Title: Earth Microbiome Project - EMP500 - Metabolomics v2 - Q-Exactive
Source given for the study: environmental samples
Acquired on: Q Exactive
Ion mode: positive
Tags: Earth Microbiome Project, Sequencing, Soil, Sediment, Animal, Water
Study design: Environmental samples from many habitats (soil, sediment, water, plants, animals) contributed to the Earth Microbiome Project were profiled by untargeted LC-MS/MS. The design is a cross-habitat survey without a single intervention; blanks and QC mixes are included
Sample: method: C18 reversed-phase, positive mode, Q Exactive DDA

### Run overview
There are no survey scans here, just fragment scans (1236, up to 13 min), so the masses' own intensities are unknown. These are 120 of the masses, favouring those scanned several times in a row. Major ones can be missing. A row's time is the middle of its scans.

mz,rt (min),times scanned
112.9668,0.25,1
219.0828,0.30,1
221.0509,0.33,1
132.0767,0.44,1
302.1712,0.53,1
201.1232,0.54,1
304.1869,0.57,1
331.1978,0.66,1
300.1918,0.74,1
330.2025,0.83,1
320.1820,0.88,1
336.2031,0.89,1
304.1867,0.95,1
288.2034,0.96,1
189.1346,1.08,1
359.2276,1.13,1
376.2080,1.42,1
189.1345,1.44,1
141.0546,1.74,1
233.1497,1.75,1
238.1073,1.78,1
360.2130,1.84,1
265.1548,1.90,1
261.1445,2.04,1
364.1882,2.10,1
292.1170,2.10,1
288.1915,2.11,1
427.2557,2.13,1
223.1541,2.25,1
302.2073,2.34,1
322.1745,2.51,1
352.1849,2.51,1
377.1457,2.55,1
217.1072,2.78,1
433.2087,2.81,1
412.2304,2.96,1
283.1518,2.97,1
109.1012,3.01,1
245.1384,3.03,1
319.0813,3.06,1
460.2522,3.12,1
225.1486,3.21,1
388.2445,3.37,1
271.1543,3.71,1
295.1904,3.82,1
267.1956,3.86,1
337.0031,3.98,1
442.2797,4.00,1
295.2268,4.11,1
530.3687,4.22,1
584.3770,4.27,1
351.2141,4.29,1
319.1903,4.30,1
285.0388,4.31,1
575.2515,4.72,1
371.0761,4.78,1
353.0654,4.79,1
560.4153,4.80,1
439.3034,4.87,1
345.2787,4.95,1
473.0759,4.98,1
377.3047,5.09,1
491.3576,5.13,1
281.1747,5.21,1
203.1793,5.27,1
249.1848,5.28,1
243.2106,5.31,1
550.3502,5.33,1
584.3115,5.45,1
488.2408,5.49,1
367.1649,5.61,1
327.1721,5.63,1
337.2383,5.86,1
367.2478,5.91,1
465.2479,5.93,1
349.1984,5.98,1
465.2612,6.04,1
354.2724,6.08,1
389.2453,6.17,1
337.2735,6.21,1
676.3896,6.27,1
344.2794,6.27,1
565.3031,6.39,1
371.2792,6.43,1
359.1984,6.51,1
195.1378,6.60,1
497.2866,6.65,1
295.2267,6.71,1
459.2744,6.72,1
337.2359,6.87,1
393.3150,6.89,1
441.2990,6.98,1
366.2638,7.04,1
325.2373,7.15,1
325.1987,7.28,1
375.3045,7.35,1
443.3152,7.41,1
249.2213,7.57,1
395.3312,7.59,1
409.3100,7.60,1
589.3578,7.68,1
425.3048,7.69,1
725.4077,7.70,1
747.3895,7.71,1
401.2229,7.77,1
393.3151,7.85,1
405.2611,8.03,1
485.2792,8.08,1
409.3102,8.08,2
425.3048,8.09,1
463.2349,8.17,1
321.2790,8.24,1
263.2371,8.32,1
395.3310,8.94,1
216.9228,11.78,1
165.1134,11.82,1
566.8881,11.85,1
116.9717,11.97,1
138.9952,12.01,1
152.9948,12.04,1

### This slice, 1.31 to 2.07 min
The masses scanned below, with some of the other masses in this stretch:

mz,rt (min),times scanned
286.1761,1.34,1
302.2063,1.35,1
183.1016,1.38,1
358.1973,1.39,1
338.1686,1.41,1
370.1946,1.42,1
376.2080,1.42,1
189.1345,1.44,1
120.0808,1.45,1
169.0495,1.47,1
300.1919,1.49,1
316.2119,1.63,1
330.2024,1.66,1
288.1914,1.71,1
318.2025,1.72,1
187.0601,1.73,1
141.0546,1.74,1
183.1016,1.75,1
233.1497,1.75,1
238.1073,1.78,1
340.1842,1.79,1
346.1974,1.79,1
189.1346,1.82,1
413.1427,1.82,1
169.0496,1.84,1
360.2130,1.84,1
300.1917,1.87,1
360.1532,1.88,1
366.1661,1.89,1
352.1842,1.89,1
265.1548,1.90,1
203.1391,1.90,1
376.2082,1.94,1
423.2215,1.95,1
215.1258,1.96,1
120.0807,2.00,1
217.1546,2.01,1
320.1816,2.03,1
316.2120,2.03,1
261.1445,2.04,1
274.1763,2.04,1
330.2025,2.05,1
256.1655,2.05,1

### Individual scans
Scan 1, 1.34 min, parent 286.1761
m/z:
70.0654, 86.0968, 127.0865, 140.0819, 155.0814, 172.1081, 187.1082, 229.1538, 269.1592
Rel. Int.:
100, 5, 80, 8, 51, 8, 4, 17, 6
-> Likely formula C13H23N3O4 ([M+H]+, ion C13H24N3O4+). (p = 0.97).
Assigned peaks:
  70.0654 C4H8N+
  86.0968 C5H12N+
  127.0865 C6H11N2O+
  140.0819 C6H10N3O+
  155.0814 C7H11N2O2+
  172.1081 C7H14N3O2+
  187.1082 C8H15N2O3+
  229.1538 C11H21N2O3+
Structure candidates for C13H23N3O4 [M+H]+, most likely first:
  Gly-Pro-Ile, CCC(C)C(NC(=O)C1CCCN1C(=O)CN)C(=O)O (0.15)
  Gly-Pro-Leu, CC(C)CC(NC(=O)C1CCCN1C(=O)CN)C(=O)O (0.10)
  none of these (0.75)

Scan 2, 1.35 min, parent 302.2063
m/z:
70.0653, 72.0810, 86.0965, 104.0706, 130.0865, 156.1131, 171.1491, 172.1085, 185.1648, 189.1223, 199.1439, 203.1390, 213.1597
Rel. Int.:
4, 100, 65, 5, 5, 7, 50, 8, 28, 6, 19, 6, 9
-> Likely formula C14H27N3O4 ([M+H]+, ion C14H28N3O4+). (p = 0.94). Class: Polypeptides.
Assigned peaks:
  70.0653 C4H8N+
  72.0810 C4H10N+
  86.0965 C5H12N+
  104.0706 C4H10NO2+
  130.0865 C6H12NO2+
  156.1131 C7H14N3O+
  171.1491 C9H19N2O+
  172.1085 C7H14N3O2+
  185.1648 C10H21N2O+
  199.1439 C10H19N2O2+
  203.1390 C9H19N2O3+
  213.1597 C11H21N2O2+

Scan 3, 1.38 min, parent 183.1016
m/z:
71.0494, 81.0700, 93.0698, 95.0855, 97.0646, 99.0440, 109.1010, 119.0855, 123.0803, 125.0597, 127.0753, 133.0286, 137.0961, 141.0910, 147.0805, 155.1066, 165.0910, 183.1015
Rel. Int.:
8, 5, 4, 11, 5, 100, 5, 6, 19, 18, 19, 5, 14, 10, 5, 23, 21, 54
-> Ion formula C10H15O3+; adduct and structure open. (p = 1.00).
Assigned peaks:
  71.0494 C4H7O+
  81.0700 C6H9+
  93.0698 C7H9+
  95.0855 C7H11+
  97.0646 C6H9O+
  99.0440 C5H7O2+
  109.1010 C8H13+
  119.0855 C9H11+
  123.0803 C8H11O+
  125.0597 C7H9O2+
  127.0753 C7H11O2+
  137.0961 C9H13O+
  141.0910 C8H13O2+
  147.0805 C10H11O+
  155.1066 C9H15O2+
  165.0910 C10H13O2+
  183.1015 precursor

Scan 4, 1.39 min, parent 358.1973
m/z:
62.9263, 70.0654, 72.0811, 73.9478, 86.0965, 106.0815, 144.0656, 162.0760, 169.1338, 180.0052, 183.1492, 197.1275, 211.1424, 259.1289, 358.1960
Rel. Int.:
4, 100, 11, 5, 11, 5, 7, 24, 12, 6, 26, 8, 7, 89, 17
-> Likely formula C16H27N3O6 ([M+H]+, ion C16H28N3O6+). (p = 0.99).
Assigned peaks:
  70.0654 C4H8N+
  72.0811 C4H10N+
  86.0965 C5H12N+
  144.0656 C6H10NO3+
  162.0760 C6H12NO4+
  169.1338 C9H17N2O+
  183.1492 C10H19N2O+
  197.1275 C10H17N2O2+
  259.1289 C11H19N2O5+
  358.1960 precursor

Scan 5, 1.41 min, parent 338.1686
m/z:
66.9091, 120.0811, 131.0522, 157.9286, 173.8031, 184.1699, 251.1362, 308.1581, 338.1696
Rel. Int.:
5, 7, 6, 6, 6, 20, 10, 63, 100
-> Tentatively Ser-Leu-Pro, CC(C)CC(NC(=O)C(N)CO)C(=O)N1CCCC1C(=O)O or a related isomer (C14H25N3O5, [M+Na]+). Another ion of the same compound would help confirm this. (p = 0.51).
Assigned peaks:
  120.0811 C8H10N+
  184.1699 C11H22NO+
  251.1362 C11H20N2NaO3+
  308.1581 C13H23N3NaO4+
  338.1696 precursor

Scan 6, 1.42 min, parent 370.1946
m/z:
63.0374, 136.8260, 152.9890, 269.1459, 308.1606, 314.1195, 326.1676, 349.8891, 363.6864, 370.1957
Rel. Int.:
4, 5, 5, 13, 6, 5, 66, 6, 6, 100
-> Likely formula C15H29N3O6 ([M+Na]+, ion C15H29N3NaO6+). Another ion of the same compound would help confirm this. (p = 0.93).
Assigned peaks:
  326.1676 C13H25N3NaO5+
  370.1957 precursor

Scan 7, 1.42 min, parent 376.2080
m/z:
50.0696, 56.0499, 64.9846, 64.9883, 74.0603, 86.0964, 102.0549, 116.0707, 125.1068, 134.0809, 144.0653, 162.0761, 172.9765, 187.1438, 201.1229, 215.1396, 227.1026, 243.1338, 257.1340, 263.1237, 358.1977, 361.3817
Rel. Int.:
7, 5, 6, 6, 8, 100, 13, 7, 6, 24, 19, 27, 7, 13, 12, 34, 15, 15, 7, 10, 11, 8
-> Likely formula C16H29N3O7 ([M+H]+, ion C16H30N3O7+). (p = 0.96).
Assigned peaks:
  56.0499 C3H6N+
  74.0603 C3H8NO+
  86.0964 C5H12N+
  102.0549 C4H8NO2+
  116.0707 C5H10NO2+
  125.1068 C7H13N2+
  134.0809 C5H12NO3+
  144.0653 C6H10NO3+
  162.0761 C6H12NO4+
  187.1438 C9H19N2O2+
  201.1229 C9H17N2O3+
  215.1396 C10H19N2O3+
  227.1026 C10H15N2O4+
  243.1338 C11H19N2O4+
  257.1340 C8H21N2O7+
  263.1237 C10H19N2O6+
  358.1977 C16H28N3O6+

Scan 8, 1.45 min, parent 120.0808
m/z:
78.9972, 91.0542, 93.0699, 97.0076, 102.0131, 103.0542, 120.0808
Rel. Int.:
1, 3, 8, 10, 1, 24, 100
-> Ion formula C8H10N+; adduct and structure open. (p = 1.00).
Assigned peaks:
  91.0542 C7H7+
  93.0699 C7H9+
  103.0542 C8H7+
  120.0808 precursor

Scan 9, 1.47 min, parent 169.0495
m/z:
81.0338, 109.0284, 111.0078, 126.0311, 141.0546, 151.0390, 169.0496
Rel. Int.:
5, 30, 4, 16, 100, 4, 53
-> Likely formula C8H8O4 ([M+H]+, ion C8H9O4+). (p = 0.84).
Assigned peaks:
  81.0338 C5H5O+
  109.0284 C6H5O2+
  111.0078 C5H3O3+
  126.0311 C6H6O3+•
  141.0546 C7H9O3+
  151.0390 C8H7O3+
  169.0496 precursor

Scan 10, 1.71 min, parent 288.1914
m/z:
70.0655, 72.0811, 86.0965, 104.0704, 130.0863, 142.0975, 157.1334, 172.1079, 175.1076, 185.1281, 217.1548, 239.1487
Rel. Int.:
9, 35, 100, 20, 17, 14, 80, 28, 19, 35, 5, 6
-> Likely formula C13H25N3O4 ([M+H]+, ion C13H26N3O4+). (p = 0.94). Class: Polypeptides.
Assigned peaks:
  70.0655 C4H8N+
  72.0811 C4H10N+
  86.0965 C5H12N+
  104.0704 C4H10NO2+
  130.0863 C6H12NO2+
  142.0975 C6H12N3O+
  157.1334 C8H17N2O+
  172.1079 C7H14N3O2+
  175.1076 C7H15N2O3+
  185.1281 C9H17N2O2+
  217.1548 C10H21N2O3+

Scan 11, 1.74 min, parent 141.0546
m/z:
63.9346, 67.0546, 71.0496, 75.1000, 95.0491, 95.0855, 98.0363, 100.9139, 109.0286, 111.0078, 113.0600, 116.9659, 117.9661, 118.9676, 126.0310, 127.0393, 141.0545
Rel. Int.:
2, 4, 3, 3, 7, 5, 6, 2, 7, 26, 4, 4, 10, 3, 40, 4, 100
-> Ion formula C7H9O3+; adduct and structure open. May be an in-source fragment. (p = 1.00).
Assigned peaks:
  67.0546 C5H7+
  71.0496 C4H7O+
  95.0491 C6H7O+
  109.0286 C6H5O2+
  111.0078 C5H3O3+
  113.0600 C6H9O2+
  126.0310 C6H6O3+•
  127.0393 C6H7O3+
  141.0545 precursor

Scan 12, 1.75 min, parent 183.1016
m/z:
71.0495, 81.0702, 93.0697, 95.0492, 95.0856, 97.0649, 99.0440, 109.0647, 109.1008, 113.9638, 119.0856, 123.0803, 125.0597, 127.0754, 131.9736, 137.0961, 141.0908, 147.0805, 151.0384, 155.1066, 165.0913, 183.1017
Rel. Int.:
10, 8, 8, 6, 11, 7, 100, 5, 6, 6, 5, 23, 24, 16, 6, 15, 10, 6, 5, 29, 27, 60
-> Ion formula C10H15O3+; adduct and structure open. (p = 1.00).
Assigned peaks:
  71.0495 C4H7O+
  81.0702 C6H9+
  93.0697 C7H9+
  95.0492 C6H7O+
  95.0856 C7H11+
  97.0649 C6H9O+
  99.0440 C5H7O2+
  109.0647 C7H9O+
  109.1008 C8H13+
  119.0856 C9H11+
  123.0803 C8H11O+
  125.0597 C7H9O2+
  127.0754 C7H11O2+
  137.0961 C9H13O+
  141.0908 C8H13O2+
  147.0805 C10H11O+
  155.1066 C9H15O2+
  165.0913 C10H13O2+
  183.1017 precursor

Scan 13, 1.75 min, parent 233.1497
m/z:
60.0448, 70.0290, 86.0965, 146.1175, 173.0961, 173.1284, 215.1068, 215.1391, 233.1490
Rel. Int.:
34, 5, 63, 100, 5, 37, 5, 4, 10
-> Level 3: related to the [M+H]+ ion of Serylleucine, CC(C)CC(NC(=O)C(N)CO)C(=O)O, with +CH2 (+14.0157 Da). Formula C10H20N2O4, [M+H]+. Most simply one more CH2 (methylated form or homolog), position undetermined. Treat the relationship as a lead only.
Assigned peaks:
  60.0448 C2H6NO+
  86.0965 C5H12N+
  146.1175 C7H16NO2+
  173.1284 C8H17N2O2+
  215.1391 C10H19N2O3+
  233.1490 precursor

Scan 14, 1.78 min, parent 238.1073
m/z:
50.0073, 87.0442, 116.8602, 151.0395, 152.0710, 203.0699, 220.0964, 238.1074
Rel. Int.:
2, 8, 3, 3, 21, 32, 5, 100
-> Ion formula C12H16NO4+; adduct and structure open. (p = 0.99).
Assigned peaks:
  87.0442 C4H7O2+
  151.0395 C8H7O3+
  152.0710 C8H10NO2+
  203.0699 C12H11O3+
  220.0964 C12H14NO3+
  238.1074 precursor

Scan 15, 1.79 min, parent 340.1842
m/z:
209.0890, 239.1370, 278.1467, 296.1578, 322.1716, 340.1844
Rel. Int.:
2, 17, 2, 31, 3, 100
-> Likely formula C14H27N3O5 ([M+Na]+, ion C14H27N3NaO5+). (p = 0.97). Class: Polypeptides.
Assigned peaks:
  209.0890 C8H14N2NaO3+
  239.1370 C10H20N2NaO3+
  278.1467 C12H21N3NaO3+
  296.1578 C12H23N3NaO4+
  340.1844 precursor
Structure candidates for C14H27N3O5 [M+Na]+, most likely first:
  COC(=O)C(CC(C)C)NC(=O)C(C)NC(=O)C(N)C(C)O (in silico) (0.12)
  CCC(C)C(NC(=O)C(C)NC(=O)C(N)C(C)O)C(=O)OC (in silico) (0.04)
  none of these (0.84)

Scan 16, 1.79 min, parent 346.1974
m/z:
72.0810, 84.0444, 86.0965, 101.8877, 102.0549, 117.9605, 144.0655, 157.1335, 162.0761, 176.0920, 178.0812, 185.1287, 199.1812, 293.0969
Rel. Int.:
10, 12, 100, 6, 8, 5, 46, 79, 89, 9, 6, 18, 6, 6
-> Likely formula C15H27N3O6 ([M+H]+, ion C15H28N3O6+). (p = 0.98).
Assigned peaks:
  72.0810 C4H10N+
  84.0444 C4H6NO+
  86.0965 C5H12N+
  102.0549 C4H8NO2+
  144.0655 C6H10NO3+
  157.1335 C8H17N2O+
  162.0761 C6H12NO4+
  176.0920 C7H14NO4+
  178.0812 C5H12N3O4+
  185.1287 C9H17N2O2+
  199.1812 C11H23N2O+

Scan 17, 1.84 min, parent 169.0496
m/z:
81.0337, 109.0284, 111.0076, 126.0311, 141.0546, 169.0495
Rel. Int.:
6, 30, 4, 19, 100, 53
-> Likely formula C8H8O4 ([M+H]+, ion C8H9O4+). (p = 0.85).
Assigned peaks:
  81.0337 C5H5O+
  109.0284 C6H5O2+
  111.0076 C5H3O3+
  126.0311 C6H6O3+•
  141.0546 C7H9O3+
  169.0495 precursor

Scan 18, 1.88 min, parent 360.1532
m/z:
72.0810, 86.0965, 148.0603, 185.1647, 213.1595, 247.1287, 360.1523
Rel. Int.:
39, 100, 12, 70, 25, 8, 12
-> Level 4: C16H20F3N3O3 | [M+H]+.
Assigned peaks:
  72.0810 C4H10N+
  86.0965 C5H12N+
  185.1647 C10H21N2O+
  213.1595 C11H21N2O2+
  360.1523 precursor

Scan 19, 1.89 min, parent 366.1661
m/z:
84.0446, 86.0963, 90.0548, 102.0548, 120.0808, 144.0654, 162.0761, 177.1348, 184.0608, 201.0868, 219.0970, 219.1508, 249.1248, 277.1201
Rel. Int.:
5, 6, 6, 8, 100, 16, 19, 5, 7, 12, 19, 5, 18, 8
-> Likely formula C17H23N3O6 ([M+H]+, ion C17H24N3O6+). (p = 0.97). Class: Polypeptides.
Assigned peaks:
  84.0446 C4H6NO+
  86.0963 C5H12N+
  90.0548 C3H8NO2+
  102.0548 C4H8NO2+
  120.0808 C8H10N+
  144.0654 C6H10NO3+
  162.0761 C6H12NO4+
  184.0608 C8H10NO4+
  201.0868 C8H13N2O4+
  219.0970 C8H15N2O5+

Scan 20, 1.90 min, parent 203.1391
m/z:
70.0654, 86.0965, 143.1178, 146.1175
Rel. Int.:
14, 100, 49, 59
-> Ion formula C9H19N2O3+; adduct and structure open. (p = 1.00). Class: Carboxylic acids and derivatives.
Assigned peaks:
  70.0654 C4H8N+
  86.0965 C5H12N+
  143.1178 C7H15N2O+
  146.1175 C7H16NO2+

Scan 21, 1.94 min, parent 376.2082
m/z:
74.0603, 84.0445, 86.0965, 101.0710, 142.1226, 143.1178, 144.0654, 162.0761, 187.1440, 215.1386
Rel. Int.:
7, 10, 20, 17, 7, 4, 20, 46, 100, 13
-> Likely formula C16H29N3O7 ([M+H]+, ion C16H30N3O7+). (p = 0.99).
Assigned peaks:
  74.0603 C3H8NO+
  84.0445 C4H6NO+
  86.0965 C5H12N+
  101.0710 C4H9N2O+
  142.1226 C8H16NO+
  143.1178 C7H15N2O+
  144.0654 C6H10NO3+
  162.0761 C6H12NO4+
  187.1440 C9H19N2O2+
  215.1386 C10H19N2O3+

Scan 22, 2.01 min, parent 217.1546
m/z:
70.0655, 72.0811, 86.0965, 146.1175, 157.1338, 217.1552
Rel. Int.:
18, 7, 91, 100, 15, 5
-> Likely formula C10H20N2O3 ([M+H]+, ion C10H21N2O3+). (p = 0.99). Class: Carboxylic acids and derivatives.
Assigned peaks:
  70.0655 C4H8N+
  72.0811 C4H10N+
  86.0965 C5H12N+
  146.1175 C7H16NO2+
  157.1338 C8H17N2O+
  217.1552 precursor

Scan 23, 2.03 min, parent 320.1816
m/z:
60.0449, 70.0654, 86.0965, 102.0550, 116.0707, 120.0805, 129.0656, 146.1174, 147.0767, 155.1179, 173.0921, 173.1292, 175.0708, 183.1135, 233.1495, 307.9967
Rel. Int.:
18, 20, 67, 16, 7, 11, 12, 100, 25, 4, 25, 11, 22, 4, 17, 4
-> Likely formula C13H25N3O6 ([M+H]+, ion C13H26N3O6+). (p = 0.96). Class: Polypeptides.
Assigned peaks:
  60.0449 C2H6NO+
  70.0654 C4H8N+
  86.0965 C5H12N+
  102.0550 C4H8NO2+
  116.0707 C5H10NO2+
  120.0805 C8H10N+
  129.0656 C5H9N2O2+
  146.1174 C7H16NO2+
  147.0767 C5H11N2O3+
  155.1179 C8H15N2O+
  173.0921 C7H13N2O3+
  173.1292 C8H17N2O2+
  175.0708 C6H11N2O4+
  183.1135 C9H15N2O2+
  233.1495 C10H21N2O4+
Structure candidates for C13H25N3O6 [M+H]+, most likely first:
  COC(=O)C(CC(C)C)NC(=O)C(CO)NC(=O)C(N)CO (in silico) (0.19)
  CCC(C)C(NC(=O)C(CO)NC(=O)C(N)CO)C(=O)OC (in silico) (0.03)
  none of these (0.78)

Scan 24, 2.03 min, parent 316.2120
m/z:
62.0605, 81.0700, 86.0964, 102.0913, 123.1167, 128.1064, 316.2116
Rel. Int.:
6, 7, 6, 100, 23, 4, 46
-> Likely formula C16H29NO5 ([M+H]+, ion C16H30NO5+). (p = 0.97). Class: Fatty Acyls.
Assigned peaks:
  62.0605 C2H8NO+
  81.0700 C6H9+
  86.0964 C5H12N+
  102.0913 C5H12NO+
  123.1167 C9H15+
  128.1064 C7H14NO+
  316.2116 precursor
Structure candidates for C16H29NO5 [M+H]+, most likely first:
  COC(=O)CCC(=O)OCCN1C(C)(C)CC(O)CC1(C)C (0.10)
  CC1(C)CC(OC(=O)CCCC(=O)O)CC(C)(C)N1CCO (in silico) (0.04)
  COC(=O)CCC(=O)OC1CC(C)(C)N(CCO)C(C)(C)C1 (in silico) (0.04)
  none of these (0.82)

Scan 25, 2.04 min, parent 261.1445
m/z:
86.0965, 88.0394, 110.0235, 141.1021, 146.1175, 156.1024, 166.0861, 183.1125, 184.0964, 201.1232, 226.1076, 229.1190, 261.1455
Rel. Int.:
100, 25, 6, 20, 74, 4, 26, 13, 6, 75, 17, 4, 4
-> Level 3: related to the [M+H]+ ion of aspartylleucine, CC(C)CC(NC(=O)C(N)CC(=O)O)C(=O)O, with +CH2 (+14.0157 Da). So [M+H]+ of C11H20N2O5. Likely change: one more CH2 (methylated form or homolog). The formula is firmer than the structure.
Assigned peaks:
  86.0965 C5H12N+
  88.0394 C3H6NO2+
  110.0235 C5H4NO2+
  141.1021 C7H13N2O+
  146.1175 C7H16NO2+
  156.1024 C8H14NO2+
  166.0861 C9H12NO2+
  183.1125 C9H15N2O2+
  184.0964 C9H14NO3+
  201.1232 C9H17N2O3+
  226.1076 C11H16NO4+
  229.1190 C10H17N2O4+
  261.1455 precursor

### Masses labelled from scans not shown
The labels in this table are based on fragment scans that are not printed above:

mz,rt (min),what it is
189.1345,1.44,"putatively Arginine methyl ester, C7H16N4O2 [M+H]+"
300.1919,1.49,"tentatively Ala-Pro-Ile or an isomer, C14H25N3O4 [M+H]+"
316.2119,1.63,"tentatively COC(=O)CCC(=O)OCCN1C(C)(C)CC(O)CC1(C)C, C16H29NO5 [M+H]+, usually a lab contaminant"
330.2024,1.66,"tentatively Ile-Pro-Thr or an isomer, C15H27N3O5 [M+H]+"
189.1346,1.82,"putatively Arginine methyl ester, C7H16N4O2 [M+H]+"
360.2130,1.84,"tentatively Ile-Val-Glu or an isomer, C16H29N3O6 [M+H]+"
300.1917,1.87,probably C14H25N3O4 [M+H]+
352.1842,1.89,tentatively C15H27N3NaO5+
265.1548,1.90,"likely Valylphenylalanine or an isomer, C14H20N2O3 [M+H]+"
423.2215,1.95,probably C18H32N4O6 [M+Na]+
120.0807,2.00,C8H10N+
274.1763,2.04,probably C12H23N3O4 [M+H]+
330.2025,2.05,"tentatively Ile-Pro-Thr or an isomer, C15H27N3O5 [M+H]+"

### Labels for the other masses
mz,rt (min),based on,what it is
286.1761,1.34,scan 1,probably C13H23N3O4 [M+H]+
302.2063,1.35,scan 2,probably C14H27N3O4 [M+H]+
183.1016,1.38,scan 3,C10H15O3+
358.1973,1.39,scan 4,probably C16H27N3O6 [M+H]+
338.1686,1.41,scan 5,"tentatively Ser-Leu-Pro or an isomer, C14H25N3O5 [M+Na]+"
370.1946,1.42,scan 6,probably C15H29N3O6 [M+Na]+
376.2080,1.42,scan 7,probably C16H29N3O7 [M+H]+
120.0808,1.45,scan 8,C8H10N+
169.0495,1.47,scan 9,probably C8H8O4 [M+H]+
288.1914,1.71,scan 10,probably C13H25N3O4 [M+H]+
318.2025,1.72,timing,probably [M+H]+ of the molecule that gives 340.1842 (C14H27N3O5)
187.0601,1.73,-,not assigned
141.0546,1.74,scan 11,C7H9O3+
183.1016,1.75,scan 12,C10H15O3+
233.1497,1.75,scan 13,probably C10H20N2O4 [M+H]+
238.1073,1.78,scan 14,C12H16NO4+
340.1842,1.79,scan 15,probably C14H27N3O5 [M+Na]+
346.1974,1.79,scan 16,probably C15H27N3O6 [M+H]+
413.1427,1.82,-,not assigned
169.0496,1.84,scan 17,probably C8H8O4 [M+H]+
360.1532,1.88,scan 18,probably C16H20F3N3O3 [M+H]+
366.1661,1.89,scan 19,probably C17H23N3O6 [M+H]+
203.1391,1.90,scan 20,C9H19N2O3+
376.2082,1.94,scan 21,probably C16H29N3O7 [M+H]+
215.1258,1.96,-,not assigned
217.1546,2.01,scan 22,probably C10H20N2O3 [M+H]+
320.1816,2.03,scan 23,probably C13H25N3O6 [M+H]+
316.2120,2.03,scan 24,probably C16H29NO5 [M+H]+
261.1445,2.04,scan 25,probably C11H20N2O5 [M+H]+
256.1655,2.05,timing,probably [M+H-H2O]+ of the molecule that gives 274.1763 (C12H23N3O4)

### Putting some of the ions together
- At 1.79 min, 2 masses probably come from one molecule, C14H27N3O5: 340.1842 [M+Na]+ and 318.2025 [M+H]+.
- At 2.04 min, 2 masses probably come from one molecule, C12H23N3O4: 274.1763 [M+H]+ and 256.1655 [M+H-H2O]+.